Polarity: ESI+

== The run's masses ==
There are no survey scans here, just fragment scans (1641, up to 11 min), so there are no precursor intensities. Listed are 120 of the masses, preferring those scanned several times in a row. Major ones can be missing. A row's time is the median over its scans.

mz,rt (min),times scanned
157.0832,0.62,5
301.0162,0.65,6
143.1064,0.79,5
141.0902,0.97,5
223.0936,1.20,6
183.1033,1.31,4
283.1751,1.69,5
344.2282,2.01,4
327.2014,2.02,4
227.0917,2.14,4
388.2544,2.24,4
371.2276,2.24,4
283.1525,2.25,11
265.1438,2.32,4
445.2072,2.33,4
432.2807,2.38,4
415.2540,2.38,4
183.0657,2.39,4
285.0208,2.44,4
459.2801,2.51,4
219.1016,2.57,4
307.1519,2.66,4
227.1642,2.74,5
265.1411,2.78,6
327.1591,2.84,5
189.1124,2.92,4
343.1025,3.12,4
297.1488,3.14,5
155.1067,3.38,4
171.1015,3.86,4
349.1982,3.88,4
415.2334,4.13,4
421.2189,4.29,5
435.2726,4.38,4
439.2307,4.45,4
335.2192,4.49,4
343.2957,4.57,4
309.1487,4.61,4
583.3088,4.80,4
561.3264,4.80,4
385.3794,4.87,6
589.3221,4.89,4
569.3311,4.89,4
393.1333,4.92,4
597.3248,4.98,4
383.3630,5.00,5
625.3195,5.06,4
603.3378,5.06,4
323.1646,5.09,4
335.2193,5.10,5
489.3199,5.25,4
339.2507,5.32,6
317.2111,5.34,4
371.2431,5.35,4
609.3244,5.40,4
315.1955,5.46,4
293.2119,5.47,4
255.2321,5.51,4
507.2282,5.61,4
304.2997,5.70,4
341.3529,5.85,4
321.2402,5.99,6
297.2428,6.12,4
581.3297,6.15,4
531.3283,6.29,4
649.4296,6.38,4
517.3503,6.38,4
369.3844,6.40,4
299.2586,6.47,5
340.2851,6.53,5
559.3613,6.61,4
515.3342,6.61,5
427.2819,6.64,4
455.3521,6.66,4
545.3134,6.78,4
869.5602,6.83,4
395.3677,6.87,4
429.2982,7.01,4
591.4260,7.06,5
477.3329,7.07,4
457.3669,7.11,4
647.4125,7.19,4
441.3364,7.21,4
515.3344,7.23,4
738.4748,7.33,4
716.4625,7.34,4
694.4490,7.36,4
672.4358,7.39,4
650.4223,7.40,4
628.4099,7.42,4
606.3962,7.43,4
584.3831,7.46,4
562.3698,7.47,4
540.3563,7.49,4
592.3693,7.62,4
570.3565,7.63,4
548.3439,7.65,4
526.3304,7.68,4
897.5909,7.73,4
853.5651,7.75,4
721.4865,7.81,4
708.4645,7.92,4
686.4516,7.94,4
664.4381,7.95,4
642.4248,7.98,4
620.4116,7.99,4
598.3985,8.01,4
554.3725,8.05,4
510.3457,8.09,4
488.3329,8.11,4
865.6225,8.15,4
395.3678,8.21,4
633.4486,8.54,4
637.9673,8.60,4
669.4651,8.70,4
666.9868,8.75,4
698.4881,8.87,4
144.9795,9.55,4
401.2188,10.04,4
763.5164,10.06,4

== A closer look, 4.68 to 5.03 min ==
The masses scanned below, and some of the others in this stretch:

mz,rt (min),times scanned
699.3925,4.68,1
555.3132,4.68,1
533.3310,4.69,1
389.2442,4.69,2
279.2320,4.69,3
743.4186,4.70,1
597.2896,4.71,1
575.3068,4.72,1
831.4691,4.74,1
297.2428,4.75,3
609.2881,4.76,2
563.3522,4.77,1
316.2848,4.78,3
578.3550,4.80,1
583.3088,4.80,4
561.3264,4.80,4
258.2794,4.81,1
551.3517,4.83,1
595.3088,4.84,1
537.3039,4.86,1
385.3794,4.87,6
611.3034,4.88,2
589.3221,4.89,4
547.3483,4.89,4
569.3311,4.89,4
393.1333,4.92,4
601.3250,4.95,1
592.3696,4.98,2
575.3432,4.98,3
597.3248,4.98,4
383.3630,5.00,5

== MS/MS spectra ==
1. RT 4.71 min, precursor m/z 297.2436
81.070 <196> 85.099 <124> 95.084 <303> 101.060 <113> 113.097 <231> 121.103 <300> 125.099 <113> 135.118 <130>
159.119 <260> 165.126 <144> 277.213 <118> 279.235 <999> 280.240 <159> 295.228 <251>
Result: Best ion formula, uncertain: C18H33O3+.

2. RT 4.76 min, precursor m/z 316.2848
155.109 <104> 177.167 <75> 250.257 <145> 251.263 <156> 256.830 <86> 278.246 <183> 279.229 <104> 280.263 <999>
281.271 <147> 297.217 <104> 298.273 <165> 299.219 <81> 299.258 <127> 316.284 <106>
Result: Composition C18H38NO3+; not identified further. Estimated probability 0.99.
Peak formulas, by exact mass: 280.263: C18H34NO+ (loss of 2 H2O); 298.273: C18H36NO2+ (loss of H2O); 299.258: C18H35O3+ (loss of NH3); 316.284: C18H38NO3+ (precursor)
Chance of each structure: FA 18:1+1O, CCCCCCCCC1OC1CCCCCCCC(=O)O as [M+NH4]+: 0.26; CCCCCCCCCCCCCC(O)CC(=O)NCCO as [M+H]+ (in silico): 0.03; not listed: 0.71

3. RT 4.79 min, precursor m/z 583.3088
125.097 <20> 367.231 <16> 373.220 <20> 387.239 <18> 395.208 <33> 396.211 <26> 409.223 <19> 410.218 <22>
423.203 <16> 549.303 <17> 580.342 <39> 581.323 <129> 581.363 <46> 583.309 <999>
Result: Composition C28H48NaO11+; not identified further. This ion alone may not settle the call.

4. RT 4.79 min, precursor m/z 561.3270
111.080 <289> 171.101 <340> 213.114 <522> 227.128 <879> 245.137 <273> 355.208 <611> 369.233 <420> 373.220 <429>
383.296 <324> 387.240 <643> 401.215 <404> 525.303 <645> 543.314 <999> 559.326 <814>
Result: Best ion formula, uncertain: C28H49O11+.

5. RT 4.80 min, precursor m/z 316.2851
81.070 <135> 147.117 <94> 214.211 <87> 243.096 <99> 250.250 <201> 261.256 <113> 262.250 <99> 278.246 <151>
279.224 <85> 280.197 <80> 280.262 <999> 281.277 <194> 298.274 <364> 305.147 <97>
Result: Composition C18H38NO3+; not identified further. Estimated probability 0.93.
Peak formulas, by exact mass: 81.070: C6H9+; 147.117: C11H15+; 280.262: C18H34NO+ (loss of 2 H2O); 298.274: C18H36NO2+ (loss of H2O)
Chance of each structure for C18H37NO3 [M+H]+: Prosopine, CC(O)CCCCCCCCCCC1CCC(O)C(CO)N1: 0.14; not listed: 0.86

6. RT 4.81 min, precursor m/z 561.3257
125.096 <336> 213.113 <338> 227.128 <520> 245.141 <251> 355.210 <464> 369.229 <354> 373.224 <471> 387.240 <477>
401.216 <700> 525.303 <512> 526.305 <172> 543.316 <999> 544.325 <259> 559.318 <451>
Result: Best ion formula, uncertain: C28H49O11+.

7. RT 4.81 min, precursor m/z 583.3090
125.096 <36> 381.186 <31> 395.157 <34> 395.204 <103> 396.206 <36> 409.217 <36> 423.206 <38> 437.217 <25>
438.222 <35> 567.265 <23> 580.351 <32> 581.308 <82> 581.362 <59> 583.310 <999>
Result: Composition C28H48NaO11+; not identified further. This ion alone may not settle the call.

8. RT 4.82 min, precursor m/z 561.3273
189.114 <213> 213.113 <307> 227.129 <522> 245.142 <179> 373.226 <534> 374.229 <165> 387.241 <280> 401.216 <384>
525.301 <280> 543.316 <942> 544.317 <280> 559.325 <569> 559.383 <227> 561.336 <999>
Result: Precursor loses H2O to 543.316.

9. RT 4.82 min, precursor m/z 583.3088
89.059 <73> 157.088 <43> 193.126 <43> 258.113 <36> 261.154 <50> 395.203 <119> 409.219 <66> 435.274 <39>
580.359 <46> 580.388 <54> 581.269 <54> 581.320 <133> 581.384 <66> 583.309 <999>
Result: Composition C28H48NaO11+; not identified further. This ion alone may not settle the call.

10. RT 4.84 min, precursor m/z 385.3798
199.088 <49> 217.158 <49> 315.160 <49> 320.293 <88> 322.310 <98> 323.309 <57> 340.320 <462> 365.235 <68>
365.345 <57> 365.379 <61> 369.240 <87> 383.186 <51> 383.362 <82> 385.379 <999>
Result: No confident match or formula.

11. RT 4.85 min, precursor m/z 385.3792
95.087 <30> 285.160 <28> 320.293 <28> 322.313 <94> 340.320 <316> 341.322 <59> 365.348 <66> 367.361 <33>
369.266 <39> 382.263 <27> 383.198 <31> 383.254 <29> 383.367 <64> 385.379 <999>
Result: Precursor loses C2H7N to 340.320.

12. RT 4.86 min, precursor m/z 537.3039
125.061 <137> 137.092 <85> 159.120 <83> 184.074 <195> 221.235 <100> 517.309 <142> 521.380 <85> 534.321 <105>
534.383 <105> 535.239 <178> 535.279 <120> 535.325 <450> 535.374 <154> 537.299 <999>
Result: No confident match or formula.

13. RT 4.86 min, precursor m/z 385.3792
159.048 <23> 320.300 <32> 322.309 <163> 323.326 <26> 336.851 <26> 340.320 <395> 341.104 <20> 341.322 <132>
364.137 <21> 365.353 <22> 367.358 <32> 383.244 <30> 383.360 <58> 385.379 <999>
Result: Best ion formula, uncertain: C23H49N2O2+. Estimated probability 0.66. Class: Fatty Acyls.
Peak formulas, by exact mass: 322.309: C21H40NO+; 340.320: C21H42NO2+ (loss of C2H7N); 385.379: C23H49N2O2+ (precursor)
Chance of each structure for C23H48N2O2 [M+H]+: N-[3-(dimethylamino)propyl]-12-hydroxyoctadecanamide, CCCCCCC(O)CCCCCCCCCCC(=O)NCCCN(C)C: 0.19; N-[3-(dimethylamino)propyl]-18-hydroxyoctadecanamide, CN(C)CCCNC(=O)CCCCCCCCCCCCCCCCCO: 0.10; N-[3-(dimethylamino)propyl]-N-hydroxyoctadecanamide, CCCCCCCCCCCCCCCCCC(=O)N(O)CCCN(C)C: 0.03; not listed: 0.68

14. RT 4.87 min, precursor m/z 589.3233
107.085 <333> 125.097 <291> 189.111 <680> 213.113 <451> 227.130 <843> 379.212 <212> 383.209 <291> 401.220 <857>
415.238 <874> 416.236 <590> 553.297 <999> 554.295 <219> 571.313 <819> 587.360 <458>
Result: Composition C29H49O12+; not identified further. This scan alone may not settle the call.

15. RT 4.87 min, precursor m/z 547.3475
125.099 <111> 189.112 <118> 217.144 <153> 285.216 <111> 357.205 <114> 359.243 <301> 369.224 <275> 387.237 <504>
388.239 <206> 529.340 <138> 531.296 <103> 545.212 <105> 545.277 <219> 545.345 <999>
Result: Composition C28H51O10+; not identified further. This scan alone may not settle the call.

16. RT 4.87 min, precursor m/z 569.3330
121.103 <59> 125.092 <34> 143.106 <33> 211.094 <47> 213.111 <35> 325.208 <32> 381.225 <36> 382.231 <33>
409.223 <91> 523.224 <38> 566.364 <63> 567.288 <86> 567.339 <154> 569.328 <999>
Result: Best ion formula, uncertain: C30H49O10+. This scan alone may not settle the call.

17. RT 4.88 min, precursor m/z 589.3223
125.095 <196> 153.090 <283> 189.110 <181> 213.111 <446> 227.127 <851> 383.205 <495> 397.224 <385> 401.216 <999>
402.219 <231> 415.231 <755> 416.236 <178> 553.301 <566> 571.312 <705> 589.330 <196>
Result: Best ion formula, uncertain: C29H49O12+.
Peak formulas, by exact mass: 125.095: C8H13O+; 153.090: C9H13O2+; 213.111: C11H17O4+; 227.127: C12H19O4+; 383.205: C20H31O7+; 401.216: C20H33O8+ (loss of C9H16O4); 415.231: C21H35O8+ (loss of C8H14O4); 553.301: C29H45O10+ (loss of 2 H2O); 571.312: C29H47O11+ (loss of H2O)

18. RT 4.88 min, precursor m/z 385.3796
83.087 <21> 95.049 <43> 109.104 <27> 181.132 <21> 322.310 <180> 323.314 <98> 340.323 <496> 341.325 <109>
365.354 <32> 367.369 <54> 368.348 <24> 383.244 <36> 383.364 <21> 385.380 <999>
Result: Best ion formula, uncertain: C23H49N2O2+.

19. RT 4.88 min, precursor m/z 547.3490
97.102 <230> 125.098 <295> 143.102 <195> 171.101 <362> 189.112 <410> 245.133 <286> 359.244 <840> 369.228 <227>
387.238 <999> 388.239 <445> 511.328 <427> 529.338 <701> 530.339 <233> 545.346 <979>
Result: Composition C28H51O10+; not identified further. This scan alone may not settle the call.

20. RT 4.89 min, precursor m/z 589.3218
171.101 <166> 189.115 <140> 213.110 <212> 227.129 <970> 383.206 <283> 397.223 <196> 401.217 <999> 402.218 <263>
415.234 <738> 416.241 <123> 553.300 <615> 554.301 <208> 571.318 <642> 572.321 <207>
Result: Composition C29H49O12+; not identified further. This scan alone may not settle the call.

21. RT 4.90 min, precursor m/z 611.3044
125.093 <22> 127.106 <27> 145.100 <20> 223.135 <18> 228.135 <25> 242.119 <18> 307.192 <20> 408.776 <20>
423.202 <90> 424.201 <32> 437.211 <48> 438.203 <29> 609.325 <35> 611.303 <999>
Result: Composition C29H48NaO12+; not identified further. This scan alone may not settle the call.

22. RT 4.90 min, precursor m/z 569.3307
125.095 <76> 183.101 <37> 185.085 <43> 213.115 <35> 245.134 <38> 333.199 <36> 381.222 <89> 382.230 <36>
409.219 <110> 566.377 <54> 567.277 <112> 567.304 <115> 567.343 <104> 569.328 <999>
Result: Best ion formula, uncertain: C30H49O10+. This scan alone may not settle the call.

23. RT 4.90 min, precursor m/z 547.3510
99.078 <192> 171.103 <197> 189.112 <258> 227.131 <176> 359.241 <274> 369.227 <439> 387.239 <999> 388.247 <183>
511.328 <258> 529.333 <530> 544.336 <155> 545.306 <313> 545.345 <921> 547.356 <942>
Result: Precursor loses 2 H2O to 511.328.

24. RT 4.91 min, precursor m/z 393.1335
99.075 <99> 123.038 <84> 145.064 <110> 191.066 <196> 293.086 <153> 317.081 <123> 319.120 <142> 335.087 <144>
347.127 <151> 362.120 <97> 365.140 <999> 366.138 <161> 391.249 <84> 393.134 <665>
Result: Composition C23H21O6+; not identified further.

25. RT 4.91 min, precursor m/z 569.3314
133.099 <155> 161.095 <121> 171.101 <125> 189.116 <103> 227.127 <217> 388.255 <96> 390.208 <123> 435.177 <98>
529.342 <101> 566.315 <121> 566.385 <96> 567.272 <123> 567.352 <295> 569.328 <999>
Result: Best ion formula, uncertain: C30H49O10+. This scan alone may not settle the call.

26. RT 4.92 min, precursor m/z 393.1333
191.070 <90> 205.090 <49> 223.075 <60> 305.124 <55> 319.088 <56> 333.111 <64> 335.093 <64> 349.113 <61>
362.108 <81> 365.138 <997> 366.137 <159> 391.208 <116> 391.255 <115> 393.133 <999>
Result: [M+H-H2O]+ of C23H22O7; probably [IIN-based: Match], C=C(C)C1Cc2c(ccc3c2OC2COc4cc(OC)c(OC)cc4C2(O)C3=O)O1 or a near isomer. Estimated probability 0.76. Class: Isoflavonoids.
Peak formulas, by exact mass: 191.070: C11H11O3+; 223.075: C15H11O2+ (loss of C8H10O4); 333.111: C21H17O4+ (loss of C2H4O2); 365.138: C22H21O5+ (loss of CO); 393.133: C23H21O6+ (precursor)
Chance of each structure for C23H22O7 [M+H-H2O]+: [IIN-based: Match], C=C(C)C1Cc2c(ccc3c2OC2COc4cc(OC)c(OC)cc4C2(O)C3=O)O1: 0.26; Sarcolobine, COc1cc2c(cc1OC)C1(O)C(=O)c3ccc4c(c3OC1CO2)C1C(O4)C1(C)C: 0.09; Tephrosin, COc1cc2c(cc1OC)C1(O)C(=O)c3ccc4c(c3OC1CO2)C=CC(C)(C)O4: 0.07; COc1cc2c(cc1OC)C1(O)C(=O)c3ccc4oc(C(C)C)cc4c3OC1CO2: 0.06; not listed: 0.52

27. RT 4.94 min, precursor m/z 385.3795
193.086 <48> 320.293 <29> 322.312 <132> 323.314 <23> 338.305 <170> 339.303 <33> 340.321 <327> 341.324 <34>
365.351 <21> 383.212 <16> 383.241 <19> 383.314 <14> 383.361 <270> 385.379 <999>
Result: Precursor loses C2H7N to 340.321. Ranked ion formulas (unconfirmed): C23H49N2O2+, score 0.32.

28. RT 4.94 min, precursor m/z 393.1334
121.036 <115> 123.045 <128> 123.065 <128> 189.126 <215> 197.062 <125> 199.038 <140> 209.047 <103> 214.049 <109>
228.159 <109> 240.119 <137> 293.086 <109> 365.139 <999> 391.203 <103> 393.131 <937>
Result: [M+H-H2O]+ of C23H22O7; a weak lead is [IIN-based: Match], C=C(C)C1Cc2c(ccc3c2OC2COc4cc(OC)c(OC)cc4C2(O)C3=O)O1 or something close to it. Estimated probability 0.56. Class: Isoflavonoids.
Peak formulas, by exact mass: 123.065: C4H11O4+; 199.038: C12H7O3+ (loss of C11H14O3); 365.139: C22H21O5+ (loss of CO); 393.131: C23H21O6+ (precursor)
Chance of each structure for C23H22O7 [M+H-H2O]+: [IIN-based: Match], C=C(C)C1Cc2c(ccc3c2OC2COc4cc(OC)c(OC)cc4C2(O)C3=O)O1: 0.11; Sarcolobine, COc1cc2c(cc1OC)C1(O)C(=O)c3ccc4c(c3OC1CO2)C1C(O4)C1(C)C: 0.06; Tephrosin, COc1cc2c(cc1OC)C1(O)C(=O)c3ccc4c(c3OC1CO2)C=CC(C)(C)O4: 0.05; not listed: 0.78

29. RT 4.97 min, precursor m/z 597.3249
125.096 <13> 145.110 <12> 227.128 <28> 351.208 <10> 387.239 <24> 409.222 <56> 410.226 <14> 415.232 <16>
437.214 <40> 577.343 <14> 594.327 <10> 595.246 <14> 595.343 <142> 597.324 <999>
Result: Composition C29H50NaO11+; not identified further. This scan alone may not settle the call.

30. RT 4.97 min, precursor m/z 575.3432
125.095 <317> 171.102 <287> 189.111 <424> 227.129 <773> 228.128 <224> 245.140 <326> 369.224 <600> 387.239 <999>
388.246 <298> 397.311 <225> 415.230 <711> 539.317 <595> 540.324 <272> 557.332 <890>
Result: Composition C29H51O11+; not identified further. This scan alone may not settle the call.

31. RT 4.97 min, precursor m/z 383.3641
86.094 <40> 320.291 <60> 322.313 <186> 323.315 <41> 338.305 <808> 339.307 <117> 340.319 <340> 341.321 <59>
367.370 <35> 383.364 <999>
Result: Precursor loses C2H7N to 338.305. Ranked ion formulas (unconfirmed): C23H47N2O2+, score 0.13.

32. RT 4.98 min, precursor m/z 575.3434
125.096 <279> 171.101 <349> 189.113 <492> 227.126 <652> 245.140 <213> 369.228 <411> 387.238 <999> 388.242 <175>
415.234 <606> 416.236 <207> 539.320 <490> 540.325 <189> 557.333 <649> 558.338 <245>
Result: Best ion formula, uncertain: C29H51O11+.
Peak formulas, by exact mass: 125.096: C8H13O+; 171.101: C9H15O3+; 189.113: C9H17O4+; 227.126: C12H19O4+; 387.238: C20H35O7+ (loss of C9H16O4); 415.234: C21H35O8+ (loss of C8H16O3); 539.320: C29H47O9+ (loss of 2 H2O); 557.333: C29H49O10+ (loss of H2O)

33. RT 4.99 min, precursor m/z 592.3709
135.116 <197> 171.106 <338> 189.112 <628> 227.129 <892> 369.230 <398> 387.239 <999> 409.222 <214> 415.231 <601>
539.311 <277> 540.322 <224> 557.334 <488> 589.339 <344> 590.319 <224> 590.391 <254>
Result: Composition C29H54NO11+; not identified further. This scan alone may not settle the call.

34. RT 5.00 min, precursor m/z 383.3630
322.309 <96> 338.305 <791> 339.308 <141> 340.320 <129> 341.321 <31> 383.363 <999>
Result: Precursor loses C2H7N to 338.305. Ranked ion formulas (unconfirmed): C23H47N2O2+, score 0.63. Top candidate: [M+H]+ of C23H46N2O2. If C23H47N2O2+: fragments: 340.320 C21H42NO2+, 338.305 C21H40NO2+, 322.309 C21H40NO+.

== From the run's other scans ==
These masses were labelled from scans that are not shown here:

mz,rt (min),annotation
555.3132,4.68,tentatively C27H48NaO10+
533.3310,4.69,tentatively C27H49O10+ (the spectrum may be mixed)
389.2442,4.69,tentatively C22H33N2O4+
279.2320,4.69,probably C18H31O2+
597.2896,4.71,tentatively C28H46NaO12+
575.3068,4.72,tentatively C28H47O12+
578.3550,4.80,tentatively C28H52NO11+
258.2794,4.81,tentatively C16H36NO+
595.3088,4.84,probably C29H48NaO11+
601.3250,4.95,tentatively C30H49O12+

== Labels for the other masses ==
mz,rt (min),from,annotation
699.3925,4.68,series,"likely an ethoxylated polymer, one of a series 44.026 Da apart in neutral mass"
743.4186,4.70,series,"likely an ethoxylated polymer, one of a series 44.026 Da apart in neutral mass"
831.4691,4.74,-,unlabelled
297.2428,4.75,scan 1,tentatively C18H33O3+
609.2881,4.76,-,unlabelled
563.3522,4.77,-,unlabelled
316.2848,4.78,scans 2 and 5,C18H38NO3+
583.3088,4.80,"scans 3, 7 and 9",probably C28H48NaO11+
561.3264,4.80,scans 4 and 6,tentatively C28H49O11+
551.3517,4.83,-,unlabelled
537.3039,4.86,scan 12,unlabelled
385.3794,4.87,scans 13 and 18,tentatively C23H49N2O2+
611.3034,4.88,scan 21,probably C29H48NaO12+
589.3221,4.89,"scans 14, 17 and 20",probably C29H49O12+
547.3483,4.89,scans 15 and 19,probably C28H51O10+
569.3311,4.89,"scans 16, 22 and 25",tentatively C30H49O10+
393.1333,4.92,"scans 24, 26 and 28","likely [IIN-based: Match] or an isomer, C23H22O7 [M+H-H2O]+"
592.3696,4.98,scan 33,probably C29H54NO11+
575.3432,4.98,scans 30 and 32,probably C29H51O11+
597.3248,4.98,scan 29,probably C29H50NaO11+
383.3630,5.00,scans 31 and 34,unlabelled